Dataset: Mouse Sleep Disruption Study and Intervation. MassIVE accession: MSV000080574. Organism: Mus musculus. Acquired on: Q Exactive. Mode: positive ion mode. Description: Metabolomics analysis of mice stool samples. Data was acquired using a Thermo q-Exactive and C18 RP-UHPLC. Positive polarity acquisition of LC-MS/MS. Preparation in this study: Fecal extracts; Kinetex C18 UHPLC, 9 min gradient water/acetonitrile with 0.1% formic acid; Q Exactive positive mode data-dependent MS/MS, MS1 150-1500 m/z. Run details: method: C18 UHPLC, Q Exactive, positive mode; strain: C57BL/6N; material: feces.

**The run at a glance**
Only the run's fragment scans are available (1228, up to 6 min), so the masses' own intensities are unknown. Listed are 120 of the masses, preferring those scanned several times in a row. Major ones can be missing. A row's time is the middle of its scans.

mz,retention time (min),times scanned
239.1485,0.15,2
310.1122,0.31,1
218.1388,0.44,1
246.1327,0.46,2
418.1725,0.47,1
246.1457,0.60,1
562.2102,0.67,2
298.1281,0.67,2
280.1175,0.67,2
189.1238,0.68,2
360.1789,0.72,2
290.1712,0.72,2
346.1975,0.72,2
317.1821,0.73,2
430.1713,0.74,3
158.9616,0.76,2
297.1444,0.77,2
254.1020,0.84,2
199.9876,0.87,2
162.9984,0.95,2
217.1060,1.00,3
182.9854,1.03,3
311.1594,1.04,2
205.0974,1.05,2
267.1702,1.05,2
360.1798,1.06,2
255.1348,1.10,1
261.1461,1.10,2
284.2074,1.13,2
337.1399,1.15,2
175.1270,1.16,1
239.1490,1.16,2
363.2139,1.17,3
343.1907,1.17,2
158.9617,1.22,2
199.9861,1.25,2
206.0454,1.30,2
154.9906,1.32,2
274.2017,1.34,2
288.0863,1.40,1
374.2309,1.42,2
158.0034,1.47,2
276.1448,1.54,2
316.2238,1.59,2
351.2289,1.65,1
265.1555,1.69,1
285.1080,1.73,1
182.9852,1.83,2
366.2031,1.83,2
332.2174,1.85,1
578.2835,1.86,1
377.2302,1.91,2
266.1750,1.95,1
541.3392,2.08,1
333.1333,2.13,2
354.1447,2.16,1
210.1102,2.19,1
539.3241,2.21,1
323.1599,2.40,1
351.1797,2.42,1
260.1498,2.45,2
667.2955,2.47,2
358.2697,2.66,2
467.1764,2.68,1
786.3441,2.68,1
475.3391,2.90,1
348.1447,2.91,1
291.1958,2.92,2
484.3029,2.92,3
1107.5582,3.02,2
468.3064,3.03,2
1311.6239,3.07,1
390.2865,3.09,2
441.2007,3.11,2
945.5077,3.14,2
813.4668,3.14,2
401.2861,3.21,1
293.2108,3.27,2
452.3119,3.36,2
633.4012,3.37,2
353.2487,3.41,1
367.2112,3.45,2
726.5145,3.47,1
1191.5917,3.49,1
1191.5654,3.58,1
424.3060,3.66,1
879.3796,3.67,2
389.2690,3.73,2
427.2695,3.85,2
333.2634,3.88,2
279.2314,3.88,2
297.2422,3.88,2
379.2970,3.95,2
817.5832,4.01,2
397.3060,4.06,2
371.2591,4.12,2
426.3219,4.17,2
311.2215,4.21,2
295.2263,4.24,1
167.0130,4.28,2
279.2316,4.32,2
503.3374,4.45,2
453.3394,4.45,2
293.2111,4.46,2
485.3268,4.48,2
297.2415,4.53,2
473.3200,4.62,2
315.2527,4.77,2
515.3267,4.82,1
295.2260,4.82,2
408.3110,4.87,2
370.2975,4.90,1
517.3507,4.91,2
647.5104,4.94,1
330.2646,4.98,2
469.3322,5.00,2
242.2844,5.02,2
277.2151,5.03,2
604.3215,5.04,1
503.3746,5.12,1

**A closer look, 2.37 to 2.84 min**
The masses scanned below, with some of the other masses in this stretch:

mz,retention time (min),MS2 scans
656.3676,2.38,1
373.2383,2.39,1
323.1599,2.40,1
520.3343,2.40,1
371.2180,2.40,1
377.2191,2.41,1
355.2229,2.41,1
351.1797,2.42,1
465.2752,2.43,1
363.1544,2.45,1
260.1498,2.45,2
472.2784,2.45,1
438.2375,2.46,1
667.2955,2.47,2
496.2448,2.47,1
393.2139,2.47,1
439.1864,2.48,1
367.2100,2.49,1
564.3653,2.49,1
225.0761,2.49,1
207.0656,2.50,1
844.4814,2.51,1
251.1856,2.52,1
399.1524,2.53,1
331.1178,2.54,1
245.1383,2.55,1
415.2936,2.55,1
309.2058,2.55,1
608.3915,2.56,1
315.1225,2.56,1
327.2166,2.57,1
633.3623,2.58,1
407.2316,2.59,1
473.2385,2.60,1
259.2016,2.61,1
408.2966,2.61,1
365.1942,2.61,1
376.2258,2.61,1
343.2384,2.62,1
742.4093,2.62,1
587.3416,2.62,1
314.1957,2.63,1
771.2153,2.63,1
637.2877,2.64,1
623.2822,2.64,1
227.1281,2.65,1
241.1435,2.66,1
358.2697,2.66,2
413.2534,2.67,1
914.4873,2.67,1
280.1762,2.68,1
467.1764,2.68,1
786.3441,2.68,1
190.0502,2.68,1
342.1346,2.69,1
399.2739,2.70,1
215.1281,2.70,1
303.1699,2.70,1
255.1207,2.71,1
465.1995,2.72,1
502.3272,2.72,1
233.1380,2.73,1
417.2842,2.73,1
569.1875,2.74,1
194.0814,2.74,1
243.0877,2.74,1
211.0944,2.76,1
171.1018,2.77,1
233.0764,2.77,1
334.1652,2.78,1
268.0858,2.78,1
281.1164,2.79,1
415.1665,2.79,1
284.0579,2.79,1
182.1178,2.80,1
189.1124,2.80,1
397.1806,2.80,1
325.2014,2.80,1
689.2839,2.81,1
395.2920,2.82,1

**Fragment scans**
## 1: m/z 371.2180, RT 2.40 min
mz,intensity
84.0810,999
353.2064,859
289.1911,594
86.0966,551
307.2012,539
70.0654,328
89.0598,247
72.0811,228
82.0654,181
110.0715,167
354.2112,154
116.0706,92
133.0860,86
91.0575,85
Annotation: Ion formula probably C18H31N2O6+. Confidence 0.77.
Peak formulas, by exact mass:
- 70.0654: C4H8N+
- 72.0811: C4H10N+
- 82.0654: C5H8N+
- 84.0810: C5H10N+
- 86.0966: C5H12N+
- 89.0598: C4H9O2+
- 116.0706: C5H10NO2+
- 133.0860: C6H13O3+
- 289.1911: C17H25N2O2+
- 307.2012: C17H27N2O3+
- 353.2064: C18H29N2O5+

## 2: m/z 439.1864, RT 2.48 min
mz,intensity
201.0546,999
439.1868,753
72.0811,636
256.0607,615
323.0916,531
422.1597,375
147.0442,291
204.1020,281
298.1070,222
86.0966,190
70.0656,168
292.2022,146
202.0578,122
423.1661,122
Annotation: Ion formula probably C24H27N2O6+. Confidence 0.88.
Peak formulas, by exact mass:
- 70.0656: C4H8N+
- 72.0811: C4H10N+
- 86.0966: C5H12N+
- 147.0442: C9H7O2+
- 201.0546: C12H9O3+
- 204.1020: C12H14NO2+
- 256.0607: C14H10NO4+
- 298.1070: C17H16NO4+
- 323.0916: C19H15O5+
- 422.1597: C24H24NO6+
- 423.1661: C24H25NO6+•
- 439.1868: C24H27N2O6+ precursor

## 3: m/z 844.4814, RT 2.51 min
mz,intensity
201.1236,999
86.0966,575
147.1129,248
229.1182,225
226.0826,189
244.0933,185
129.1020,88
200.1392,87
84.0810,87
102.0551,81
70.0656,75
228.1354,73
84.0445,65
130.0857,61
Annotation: Ion C37H66N9O13+, likely [M+H]+ of C37H65N9O13; structure open. Confidence 0.93.
Peak formulas, by exact mass:
- 70.0656: C4H8N+
- 84.0445: C4H6NO+
- 84.0810: C5H10N+
- 86.0966: C5H12N+
- 102.0551: C4H8NO2+
- 129.1020: C6H13N2O+
- 130.0857: C6H12NO2+
- 147.1129: C6H15N2O2+
- 200.1392: C9H18N3O2+
- 201.1236: C9H17N2O3+
- 228.1354: C10H18N3O3+
- 229.1182: C10H17N2O4+

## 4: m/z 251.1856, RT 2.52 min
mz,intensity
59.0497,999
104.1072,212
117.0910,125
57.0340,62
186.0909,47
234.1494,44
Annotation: Ion C12H27O5+, likely [M+H]+ of C12H26O5; structure open. Confidence 0.95. Likely class: Organooxygen compounds.
Structure candidates for C12H26O5 [M+H]+, most likely first:
- Tetrapropylene glycol, CC(O)COC(C)COC(C)COC(C)CO 48%
- CC(O)COCC(C)OC(C)COCC(C)O 5%
- 1-[2-[2-(2-hydroxypropoxy)propoxy]propoxy]propan-2-ol, CC(O)COCC(C)OCC(C)OCC(C)O 4%
- CC(O)COC(C)COCC(C)OCC(C)O 4%
- none of these 39%
Peak formulas, by exact mass:
- 57.0340: C3H5O+
- 59.0497: C3H7O+
- 117.0910: C6H13O2+

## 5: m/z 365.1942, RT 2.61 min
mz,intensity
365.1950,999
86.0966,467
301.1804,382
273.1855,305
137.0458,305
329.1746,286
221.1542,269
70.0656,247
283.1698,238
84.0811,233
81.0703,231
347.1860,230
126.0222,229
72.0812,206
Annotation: Precursor loses 2 H2O to 329.1746. Fragments with one fitting formula: 86.0966 C5H12N+, 84.0811 C5H10N+, 81.0703 C6H9+, 72.0812 C4H10N+, 70.0656 C4H8N+. Possible markers: 86.0966 (leucine or isoleucine immonium), 84.0811 (lysine or pipecolate immonium), 70.0656 (proline immonium). No confident formula. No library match.

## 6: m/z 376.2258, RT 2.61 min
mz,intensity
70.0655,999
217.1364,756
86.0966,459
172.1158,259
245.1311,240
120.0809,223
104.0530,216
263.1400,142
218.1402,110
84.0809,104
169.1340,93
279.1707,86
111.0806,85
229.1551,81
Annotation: Ion C20H30N3O4+, likely [M+H]+ of C20H29N3O4; structure open. Confidence 0.74.
Peak formulas, by exact mass:
- 70.0655: C4H8N+
- 84.0809: C5H10N+
- 86.0966: C5H12N+
- 111.0806: C7H11O+
- 120.0809: C8H10N+
- 169.1340: C9H17N2O+
- 229.1551: C11H21N2O3+
- 263.1400: C14H19N2O3+
- 279.1707: C15H23N2O3+

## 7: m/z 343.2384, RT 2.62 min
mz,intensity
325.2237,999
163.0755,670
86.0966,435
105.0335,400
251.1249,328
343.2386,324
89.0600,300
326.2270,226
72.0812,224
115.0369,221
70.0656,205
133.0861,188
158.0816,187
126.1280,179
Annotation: Fragments with one fitting formula: 126.1280 C8H16N+, 89.0600 C4H9O2+, 86.0966 C5H12N+, 72.0812 C4H10N+, 70.0656 C4H8N+. Possible markers: 89.0600 (polyethylene glycol unit), 86.0966 (leucine or isoleucine immonium), 70.0656 (proline immonium). No confident formula. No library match.

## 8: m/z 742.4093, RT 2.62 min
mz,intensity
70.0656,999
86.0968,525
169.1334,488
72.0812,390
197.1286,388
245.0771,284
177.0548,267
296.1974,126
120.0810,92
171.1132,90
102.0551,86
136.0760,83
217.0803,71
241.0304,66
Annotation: Fragments with one fitting formula: 120.0810 C8H10N+, 102.0551 C4H8NO2+, 86.0968 C5H12N+, 72.0812 C4H10N+, 70.0656 C4H8N+. Possible markers: 86.0968 (leucine or isoleucine immonium), 70.0656 (proline immonium). No confident formula. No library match.

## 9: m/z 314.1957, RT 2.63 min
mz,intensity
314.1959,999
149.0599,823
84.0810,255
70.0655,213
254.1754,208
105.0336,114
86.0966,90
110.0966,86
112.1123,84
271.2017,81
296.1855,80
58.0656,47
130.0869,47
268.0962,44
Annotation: Ion formula probably C16H28NO5+. This spectrum alone may not be enough to confirm it. Confidence 0.57.
Peak formulas, by exact mass:
- 105.0336: C7H5O+
- 149.0599: C9H9O2+
- 254.1754: C14H24NO3+
- 296.1855: C16H26NO4+
- 314.1959: C16H28NO5+ precursor

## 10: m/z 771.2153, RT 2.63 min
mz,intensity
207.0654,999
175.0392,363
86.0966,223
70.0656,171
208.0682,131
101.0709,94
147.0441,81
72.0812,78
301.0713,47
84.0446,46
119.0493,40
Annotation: Fragments with one fitting formula: 101.0709 C4H9N2O+, 86.0966 C5H12N+, 72.0812 C4H10N+, 70.0656 C4H8N+. Possible markers: 86.0966 (leucine or isoleucine immonium), 70.0656 (proline immonium). No confident formula. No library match.

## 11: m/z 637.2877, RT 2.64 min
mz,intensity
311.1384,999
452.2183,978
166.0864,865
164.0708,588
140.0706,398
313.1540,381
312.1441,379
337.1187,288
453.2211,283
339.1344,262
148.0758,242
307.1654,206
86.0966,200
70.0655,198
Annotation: Ion formula probably C33H41N4O9+. Confidence 0.74.
Peak formulas, by exact mass:
- 70.0655: C4H8N+
- 86.0966: C5H12N+
- 140.0706: C7H10NO2+
- 148.0758: C9H10NO+
- 164.0708: C9H10NO2+
- 166.0864: C9H12NO2+
- 307.1654: C16H23N2O4+
- 311.1384: C18H19N2O3+
- 313.1540: C18H21N2O3+
- 337.1187: C19H17N2O4+
- 339.1344: C19H19N2O4+
- 452.2183: C25H30N3O5+

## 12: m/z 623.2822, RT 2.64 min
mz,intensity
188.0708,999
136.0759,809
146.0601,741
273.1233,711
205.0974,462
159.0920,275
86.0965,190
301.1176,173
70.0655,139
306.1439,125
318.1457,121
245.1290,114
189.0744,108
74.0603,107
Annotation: Ion formula probably C31H39N6O8+. Confidence 0.76.
Peak formulas, by exact mass:
- 70.0655: C4H8N+
- 74.0603: C3H8NO+
- 86.0965: C5H12N+
- 136.0759: C8H10NO+
- 146.0601: C9H8NO+
- 159.0920: C10H11N2+
- 188.0708: C11H10NO2+
- 205.0974: C11H13N2O2+
- 245.1290: C14H17N2O2+
- 273.1233: C15H17N2O3+
- 301.1176: C16H17N2O4+
- 318.1457: C16H20N3O4+

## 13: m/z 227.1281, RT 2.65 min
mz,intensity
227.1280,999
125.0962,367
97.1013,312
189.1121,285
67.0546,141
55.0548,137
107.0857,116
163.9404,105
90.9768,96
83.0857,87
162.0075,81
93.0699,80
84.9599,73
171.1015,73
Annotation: Fragments with one fitting formula: 107.0857 C8H11+, 97.1013 C7H13+, 93.0699 C7H9+, 83.0857 C6H11+, 67.0546 C5H7+, 55.0548 C4H7+. No confident formula. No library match.

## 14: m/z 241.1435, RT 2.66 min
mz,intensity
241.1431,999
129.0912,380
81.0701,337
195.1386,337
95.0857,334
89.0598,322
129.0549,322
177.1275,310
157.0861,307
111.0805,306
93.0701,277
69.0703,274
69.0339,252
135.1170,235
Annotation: Precursor loses CH2O2 to 195.1386, CH2O2 + H2O to 177.1275, C6H10O4 to 95.0857. Fragments with one fitting formula: 135.1170 C10H15+, 95.0857 C7H11+, 93.0701 C7H9+, 89.0598 C4H9O2+, 81.0701 C6H9+, 69.0703 C5H9+, 69.0339 C4H5O+. Possible markers: 89.0598 (polyethylene glycol unit). No confident formula. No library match.

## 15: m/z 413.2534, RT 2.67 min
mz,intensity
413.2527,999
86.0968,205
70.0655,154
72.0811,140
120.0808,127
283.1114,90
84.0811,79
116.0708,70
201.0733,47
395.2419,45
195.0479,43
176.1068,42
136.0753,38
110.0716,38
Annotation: Precursor loses H2O to 395.2419. Fragments with one fitting formula: 120.0808 C8H10N+, 116.0708 C5H10NO2+, 86.0968 C5H12N+, 84.0811 C5H10N+, 72.0811 C4H10N+, 70.0655 C4H8N+. Possible markers: 120.0808 (phenylalanine immonium), 86.0968 (leucine or isoleucine immonium), 84.0811 (lysine or pipecolate immonium). No confident formula. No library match.

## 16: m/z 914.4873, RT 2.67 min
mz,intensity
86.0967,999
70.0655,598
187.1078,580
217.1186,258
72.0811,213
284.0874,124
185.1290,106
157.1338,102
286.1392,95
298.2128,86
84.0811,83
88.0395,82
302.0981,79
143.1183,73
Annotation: Ion formula probably C40H68N9O15+. A better scan would help confirm this. Confidence 0.76.
Peak formulas, by exact mass:
- 70.0655: C4H8N+
- 72.0811: C4H10N+
- 84.0811: C5H10N+
- 86.0967: C5H12N+
- 88.0395: C3H6NO2+
- 143.1183: C7H15N2O+
- 157.1338: C8H17N2O+
- 185.1290: C9H17N2O2+
- 187.1078: C8H15N2O3+
- 217.1186: C9H17N2O4+
- 284.0874: C11H14N3O6+
- 298.2128: C15H28N3O3+

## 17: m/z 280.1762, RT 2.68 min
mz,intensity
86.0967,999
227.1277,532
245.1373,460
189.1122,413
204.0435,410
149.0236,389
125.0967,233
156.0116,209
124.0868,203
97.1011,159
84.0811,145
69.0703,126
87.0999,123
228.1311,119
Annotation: Ion formula C12H26NO6+; adduct and structure open. Confidence 1.00.
Peak formulas, by exact mass:
- 69.0703: C5H9+
- 97.1011: C7H13+
- 125.0967: C8H13O+
- 189.1122: C9H17O4+
- 227.1277: C12H19O4+
- 245.1373: C12H21O5+

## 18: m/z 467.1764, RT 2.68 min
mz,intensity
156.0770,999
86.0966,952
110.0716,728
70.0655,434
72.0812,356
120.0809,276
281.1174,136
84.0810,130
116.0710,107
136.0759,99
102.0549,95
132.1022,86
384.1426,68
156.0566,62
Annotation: Fragments with one fitting formula: 132.1022 C6H14NO2+, 120.0809 C8H10N+, 116.0710 C5H10NO2+, 102.0549 C4H8NO2+, 86.0966 C5H12N+, 84.0810 C5H10N+, 72.0812 C4H10N+, 70.0655 C4H8N+. Possible markers: 120.0809 (phenylalanine immonium), 86.0966 (leucine or isoleucine immonium), 70.0655 (proline immonium). No confident formula. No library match.

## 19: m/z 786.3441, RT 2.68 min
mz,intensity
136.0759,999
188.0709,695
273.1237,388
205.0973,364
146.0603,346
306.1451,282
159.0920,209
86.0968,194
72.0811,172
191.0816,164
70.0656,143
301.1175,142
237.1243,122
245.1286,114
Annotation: Fragments with one fitting formula: 159.0920 C10H11N2+, 86.0968 C5H12N+, 72.0811 C4H10N+, 70.0656 C4H8N+. Possible markers: 159.0920 (tryptophan immonium). No confident formula. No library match.

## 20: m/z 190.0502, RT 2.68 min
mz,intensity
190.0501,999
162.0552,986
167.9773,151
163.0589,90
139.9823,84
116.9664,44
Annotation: [M+H]+ of C10H7NO3, probably Kynurenic acid, O=C(O)c1cc(=O)c2ccccc2[nH]1. A better scan would help confirm this. Confidence 0.72.
Structure candidates for C10H7NO3 [M+H]+, most likely first:
- Kynurenic acid, O=C(O)c1cc(=O)c2ccccc2[nH]1 72%
- none of these 28%
Peak formulas, by exact mass:
- 162.0552: C9H8NO2+
- 190.0501: C10H8NO3+ precursor

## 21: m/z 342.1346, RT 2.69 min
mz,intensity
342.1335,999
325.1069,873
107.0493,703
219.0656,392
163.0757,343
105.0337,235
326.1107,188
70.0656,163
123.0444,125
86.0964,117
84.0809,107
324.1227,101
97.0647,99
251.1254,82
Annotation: Ion formula probably C19H20NO5+. A better scan would help confirm this. Confidence 0.52.
Structure candidates for C19H19NO5 [M+H]+, most likely first:
- O=C1CC(c2ccc(O)cc2)Oc2cc(O)c(C3CCCN3)c(O)c21 26%
- none of these 74%
Peak formulas, by exact mass:
- 70.0656: C4H8N+
- 84.0809: C5H10N+
- 86.0964: C5H12N+
- 97.0647: C6H9O+
- 105.0337: C7H5O+
- 107.0493: C7H7O+
- 123.0444: C7H7O2+
- 163.0757: C10H11O2+
- 219.0656: C12H11O4+
- 324.1227: C19H18NO4+
- 325.1069: C19H17O5+
- 342.1335: C19H20NO5+ precursor

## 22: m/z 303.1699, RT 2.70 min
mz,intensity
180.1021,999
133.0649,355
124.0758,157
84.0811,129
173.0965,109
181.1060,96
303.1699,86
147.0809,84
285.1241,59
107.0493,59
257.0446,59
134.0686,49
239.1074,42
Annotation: Ion formula C17H23N2O3+; adduct and structure open. A better scan would help confirm this. Confidence 0.96.
Peak formulas, by exact mass:
- 84.0811: C5H10N+
- 107.0493: C7H7O+
- 124.0758: C7H10NO+
- 133.0649: C9H9O+
- 147.0809: C10H11O+
- 173.0965: C12H13O+
- 180.1021: C10H14NO2+
- 239.1074: C16H15O2+
- 303.1699: C17H23N2O3+ precursor

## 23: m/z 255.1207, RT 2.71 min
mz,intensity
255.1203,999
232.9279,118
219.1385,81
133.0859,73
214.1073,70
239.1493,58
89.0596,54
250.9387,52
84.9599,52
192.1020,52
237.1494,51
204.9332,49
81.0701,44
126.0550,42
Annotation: Fragments with one fitting formula: 89.0596 C4H9O2+, 81.0701 C6H9+. Possible markers: 89.0596 (polyethylene glycol unit). No confident formula. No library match.

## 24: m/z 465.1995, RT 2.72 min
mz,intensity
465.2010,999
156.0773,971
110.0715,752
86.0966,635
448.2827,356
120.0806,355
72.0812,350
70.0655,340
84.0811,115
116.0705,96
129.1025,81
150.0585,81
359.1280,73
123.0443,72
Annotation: Ion formula probably C24H30N2NaO6+. Another ion of the same compound would help confirm this.

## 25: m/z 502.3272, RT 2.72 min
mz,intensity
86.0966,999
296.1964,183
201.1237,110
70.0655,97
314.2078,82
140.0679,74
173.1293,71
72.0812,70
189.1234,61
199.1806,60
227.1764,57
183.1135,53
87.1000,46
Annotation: Ion formula probably C23H44N5O7+. A better scan would help confirm this. Confidence 0.69.
Peak formulas, by exact mass:
- 70.0655: C4H8N+
- 72.0812: C4H10N+
- 86.0966: C5H12N+
- 173.1293: C8H17N2O2+
- 183.1135: C9H15N2O2+
- 189.1234: C8H17N2O3+
- 199.1806: C11H23N2O+
- 201.1237: C9H17N2O3+
- 227.1764: C12H23N2O2+
- 296.1964: C15H26N3O3+
- 314.2078: C15H28N3O4+

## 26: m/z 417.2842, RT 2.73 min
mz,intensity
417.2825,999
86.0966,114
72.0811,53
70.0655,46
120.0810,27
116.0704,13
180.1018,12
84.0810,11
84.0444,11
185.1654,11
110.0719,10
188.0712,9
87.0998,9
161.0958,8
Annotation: Fragments with one fitting formula: 120.0810 C8H10N+, 116.0704 C5H10NO2+, 86.0966 C5H12N+, 84.0810 C5H10N+, 84.0444 C4H6NO+, 72.0811 C4H10N+, 70.0655 C4H8N+. Possible markers: 120.0810 (phenylalanine immonium), 86.0966 (leucine or isoleucine immonium), 70.0655 (proline immonium). No confident formula. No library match.

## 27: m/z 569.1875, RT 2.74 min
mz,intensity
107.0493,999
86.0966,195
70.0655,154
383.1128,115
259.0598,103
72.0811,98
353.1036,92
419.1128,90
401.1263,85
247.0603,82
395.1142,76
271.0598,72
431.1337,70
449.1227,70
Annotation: Fragments with one fitting formula: 86.0966 C5H12N+, 72.0811 C4H10N+, 70.0655 C4H8N+. Possible markers: 86.0966 (leucine or isoleucine immonium), 70.0655 (proline immonium). No confident formula. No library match.

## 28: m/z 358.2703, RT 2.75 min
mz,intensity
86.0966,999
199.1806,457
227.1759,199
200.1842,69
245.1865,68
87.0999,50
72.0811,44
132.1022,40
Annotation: Ion C18H36N3O4+, likely [M+H]+ of C18H35N3O4; structure open. Confidence 0.99.
Structure candidates for C18H35N3O4 [M+H]+, most likely first:
- Leu-leu-leu, CC(C)CC(N)C(=O)NC(CC(C)C)C(=O)NC(CC(C)C)C(=O)O 15%
- Ile-Ile-Ile, CCC(C)C(N)C(=O)NC(C(=O)NC(C(=O)O)C(C)CC)C(C)CC 4%
- none of these 81%
Peak formulas, by exact mass:
- 72.0811: C4H10N+
- 86.0966: C5H12N+
- 132.1022: C6H14NO2+
- 199.1806: C11H23N2O+
- 227.1759: C12H23N2O2+
- 245.1865: C12H25N2O3+

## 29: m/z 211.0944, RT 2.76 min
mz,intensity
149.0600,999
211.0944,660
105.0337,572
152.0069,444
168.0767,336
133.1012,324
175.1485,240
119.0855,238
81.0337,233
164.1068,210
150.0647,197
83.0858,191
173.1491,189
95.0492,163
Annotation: Ion formula C9H16NaO4+; adduct and structure open. Another ion of the same compound would help confirm this.

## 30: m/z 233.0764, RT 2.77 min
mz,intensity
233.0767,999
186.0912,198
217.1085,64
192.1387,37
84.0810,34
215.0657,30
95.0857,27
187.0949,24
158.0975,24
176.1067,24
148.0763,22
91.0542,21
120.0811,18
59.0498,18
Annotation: Precursor loses H2O to 215.0657. Fragments with one fitting formula: 158.0975 C11H12N+, 120.0811 C8H10N+, 59.0498 C3H7O+. No confident formula. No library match.

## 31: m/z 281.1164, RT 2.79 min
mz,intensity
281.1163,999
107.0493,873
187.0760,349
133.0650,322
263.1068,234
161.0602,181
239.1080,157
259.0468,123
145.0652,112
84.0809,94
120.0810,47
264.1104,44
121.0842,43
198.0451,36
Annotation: Precursor loses H2O to 263.1068. Fragments with one fitting formula: 120.0810 C8H10N+, 84.0809 C5H10N+. Candidate ion formulas, none certain: C13H18ClN4O+, score 0.38. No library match.

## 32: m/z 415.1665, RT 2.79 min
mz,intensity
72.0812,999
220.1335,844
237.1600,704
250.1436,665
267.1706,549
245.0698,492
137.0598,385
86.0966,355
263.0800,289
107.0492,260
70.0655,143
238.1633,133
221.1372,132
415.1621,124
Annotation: Ion formula probably C20H28N2NaO4S+. Another ion of the same compound would help confirm this. Confidence 0.74.
Peak formulas, by exact mass:
- 70.0655: C4H8N+
- 72.0812: C4H10N+
- 86.0966: C5H12N+
- 107.0492: C7H7O+
- 137.0598: C8H9O2+
- 220.1335: C13H18NO2+
- 237.1600: C13H21N2O2+
- 250.1436: C14H20NO3+
- 267.1706: C14H23N2O3+
- 415.1621: C20H28N2NaO4S+ precursor

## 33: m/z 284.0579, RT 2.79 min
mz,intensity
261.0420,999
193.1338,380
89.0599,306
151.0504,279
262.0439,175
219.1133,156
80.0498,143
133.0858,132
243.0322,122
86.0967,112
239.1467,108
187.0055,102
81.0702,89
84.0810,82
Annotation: Fragments with one fitting formula: 89.0599 C4H9O2+, 84.0810 C5H10N+, 81.0702 C6H9+, 80.0498 C5H6N+. Possible markers: 89.0599 (polyethylene glycol unit). No confident formula. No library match.

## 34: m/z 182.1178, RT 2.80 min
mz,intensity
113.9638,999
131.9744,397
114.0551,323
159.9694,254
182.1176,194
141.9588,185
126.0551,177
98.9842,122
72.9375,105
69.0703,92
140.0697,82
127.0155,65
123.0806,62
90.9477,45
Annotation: Ion formula probably C10H16NO2+. A better scan would help confirm this. Much of the strong signal is not assigned to this ion.

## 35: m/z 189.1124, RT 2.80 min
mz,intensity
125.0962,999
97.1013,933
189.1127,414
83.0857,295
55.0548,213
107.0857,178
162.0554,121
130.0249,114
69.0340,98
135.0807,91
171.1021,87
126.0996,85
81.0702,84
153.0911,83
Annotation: Azelaic acid, C9H16O4, [M+H]+, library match (level 2). SMILES O=C(O)CCCCCCCC(=O)O.
Peak formulas, by exact mass:
- 55.0548: C4H7+
- 69.0340: C4H5O+
- 81.0702: C6H9+
- 83.0857: C6H11+
- 97.1013: C7H13+
- 107.0857: C8H11+
- 125.0962: C8H13O+
- 135.0807: C9H11O+
- 153.0911: C9H13O2+
- 171.1021: C9H15O3+
- 189.1127: C9H17O4+ precursor

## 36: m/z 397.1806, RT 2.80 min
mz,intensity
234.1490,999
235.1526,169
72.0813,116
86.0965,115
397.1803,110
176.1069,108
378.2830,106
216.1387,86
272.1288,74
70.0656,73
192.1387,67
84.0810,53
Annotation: Ion formula probably C19H29N2O5S+. Confidence 0.81.
Peak formulas, by exact mass:
- 70.0656: C4H8N+
- 72.0813: C4H10N+
- 84.0810: C5H10N+
- 86.0965: C5H12N+
- 176.1069: C11H14NO+
- 192.1387: C12H18NO+
- 216.1387: C14H18NO+
- 234.1490: C14H20NO2+
- 272.1288: C16H18NO3+
- 397.1803: C19H29N2O5S+ precursor

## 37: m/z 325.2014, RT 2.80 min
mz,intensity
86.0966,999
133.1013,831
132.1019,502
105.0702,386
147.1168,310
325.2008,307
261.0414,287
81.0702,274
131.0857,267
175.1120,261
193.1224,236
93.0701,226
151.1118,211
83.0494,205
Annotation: Fragments with one fitting formula: 147.1168 C11H15+, 133.1013 C10H13+, 131.0857 C10H11+, 105.0702 C8H9+, 93.0701 C7H9+, 86.0966 C5H12N+, 83.0494 C5H7O+, 81.0702 C6H9+. Possible markers: 86.0966 (leucine or isoleucine immonium). No confident formula. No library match.

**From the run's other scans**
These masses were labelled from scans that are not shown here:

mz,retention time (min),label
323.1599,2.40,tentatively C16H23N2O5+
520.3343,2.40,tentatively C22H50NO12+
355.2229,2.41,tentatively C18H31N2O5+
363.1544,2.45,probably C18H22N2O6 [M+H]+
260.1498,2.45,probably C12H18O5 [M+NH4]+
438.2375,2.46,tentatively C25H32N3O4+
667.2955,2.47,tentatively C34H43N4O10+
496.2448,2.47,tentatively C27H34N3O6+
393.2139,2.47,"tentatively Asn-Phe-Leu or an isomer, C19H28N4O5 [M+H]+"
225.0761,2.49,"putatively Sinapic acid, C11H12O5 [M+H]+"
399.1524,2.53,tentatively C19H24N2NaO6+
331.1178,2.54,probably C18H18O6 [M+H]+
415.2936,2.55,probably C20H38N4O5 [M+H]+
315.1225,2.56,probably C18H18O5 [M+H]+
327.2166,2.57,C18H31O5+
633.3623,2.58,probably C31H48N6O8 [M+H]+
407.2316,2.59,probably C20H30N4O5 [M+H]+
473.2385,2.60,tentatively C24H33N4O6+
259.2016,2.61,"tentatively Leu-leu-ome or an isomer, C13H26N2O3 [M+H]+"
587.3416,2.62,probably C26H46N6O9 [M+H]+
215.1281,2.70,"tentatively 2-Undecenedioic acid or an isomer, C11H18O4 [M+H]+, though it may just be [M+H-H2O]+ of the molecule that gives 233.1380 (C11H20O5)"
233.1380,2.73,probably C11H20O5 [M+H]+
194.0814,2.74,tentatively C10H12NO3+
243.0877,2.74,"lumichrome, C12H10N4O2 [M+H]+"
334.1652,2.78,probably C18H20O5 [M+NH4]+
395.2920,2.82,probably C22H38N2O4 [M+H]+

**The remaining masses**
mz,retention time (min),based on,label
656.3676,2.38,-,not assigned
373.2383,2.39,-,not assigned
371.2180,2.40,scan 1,tentatively C18H31N2O6+
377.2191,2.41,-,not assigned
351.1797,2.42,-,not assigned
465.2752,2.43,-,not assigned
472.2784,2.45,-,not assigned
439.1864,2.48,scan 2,tentatively C24H27N2O6+
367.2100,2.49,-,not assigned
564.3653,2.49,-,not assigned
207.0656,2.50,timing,probably [M+H-H2O]+ of the molecule that gives 225.0761 (putatively Sinapic acid)
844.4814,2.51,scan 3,probably C37H65N9O13 [M+H]+
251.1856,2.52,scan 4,probably C12H26O5 [M+H]+
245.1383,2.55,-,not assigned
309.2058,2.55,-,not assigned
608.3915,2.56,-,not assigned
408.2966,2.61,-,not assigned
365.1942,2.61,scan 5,not assigned
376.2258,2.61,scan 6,probably C20H29N3O4 [M+H]+
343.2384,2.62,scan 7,not assigned
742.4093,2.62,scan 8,not assigned
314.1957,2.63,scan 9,tentatively C16H28NO5+
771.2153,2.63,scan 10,not assigned
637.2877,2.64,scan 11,tentatively C33H41N4O9+
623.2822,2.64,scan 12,tentatively C31H39N6O8+
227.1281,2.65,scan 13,not assigned
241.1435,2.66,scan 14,not assigned
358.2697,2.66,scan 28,probably C18H35N3O4 [M+H]+
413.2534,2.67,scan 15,not assigned
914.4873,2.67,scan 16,tentatively C40H68N9O15+
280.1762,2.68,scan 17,C12H26NO6+
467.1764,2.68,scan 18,not assigned
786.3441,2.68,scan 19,not assigned
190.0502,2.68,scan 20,"likely Kynurenic acid, C10H7NO3 [M+H]+"
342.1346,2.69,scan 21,tentatively C19H20NO5+
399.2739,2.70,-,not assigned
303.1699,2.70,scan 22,probably C17H23N2O3+
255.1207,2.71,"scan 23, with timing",probably [M+Na]+ of the molecule that gives 233.1380 (C11H20O5)
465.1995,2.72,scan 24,tentatively C24H30N2NaO6+
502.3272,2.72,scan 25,tentatively C23H44N5O7+
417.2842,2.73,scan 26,not assigned
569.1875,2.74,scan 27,not assigned
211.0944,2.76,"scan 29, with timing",probably [M+Na]+ of the molecule that gives 189.1124 (putatively Azelaic acid)
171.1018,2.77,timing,probably [M+H-H2O]+ of the molecule that gives 189.1124 (putatively Azelaic acid)
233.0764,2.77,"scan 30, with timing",probably [M+2Na-H]+ of the molecule that gives 189.1124 (putatively Azelaic acid)
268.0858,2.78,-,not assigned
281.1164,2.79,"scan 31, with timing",probably [M+H-2H2O]+ of the molecule that gives 334.1652 (C18H20O5)
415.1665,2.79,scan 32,tentatively C20H28N2NaO4S+
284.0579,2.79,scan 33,not assigned
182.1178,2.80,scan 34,tentatively C10H16NO2+ (the spectrum may be mixed)
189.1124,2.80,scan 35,"putatively Azelaic acid, C9H16O4 [M+H]+"
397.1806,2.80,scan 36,tentatively C19H29N2O5S+
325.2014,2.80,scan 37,not assigned
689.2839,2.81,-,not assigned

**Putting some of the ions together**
- At 2.49 min, 2 masses probably come from one molecule, putatively Sinapic acid (C11H12O5): 225.0761 [M+H]+ and 207.0656 [M+H-H2O]+.
- At 2.73 min, 2 masses probably come from one molecule, C11H20O5: 233.1380 [M+H]+ and 255.1207 [M+Na]+.
- At 2.78 min, 2 masses probably come from one molecule, C18H20O5: 334.1652 [M+NH4]+ and 281.1164 [M+H-2H2O]+.
- At 2.80 min, 4 masses probably come from one molecule, putatively Azelaic acid (C9H16O4): 189.1124 [M+H]+, 211.0944 [M+Na]+, 171.1018 [M+H-H2O]+ and 233.0764 [M+2Na-H]+.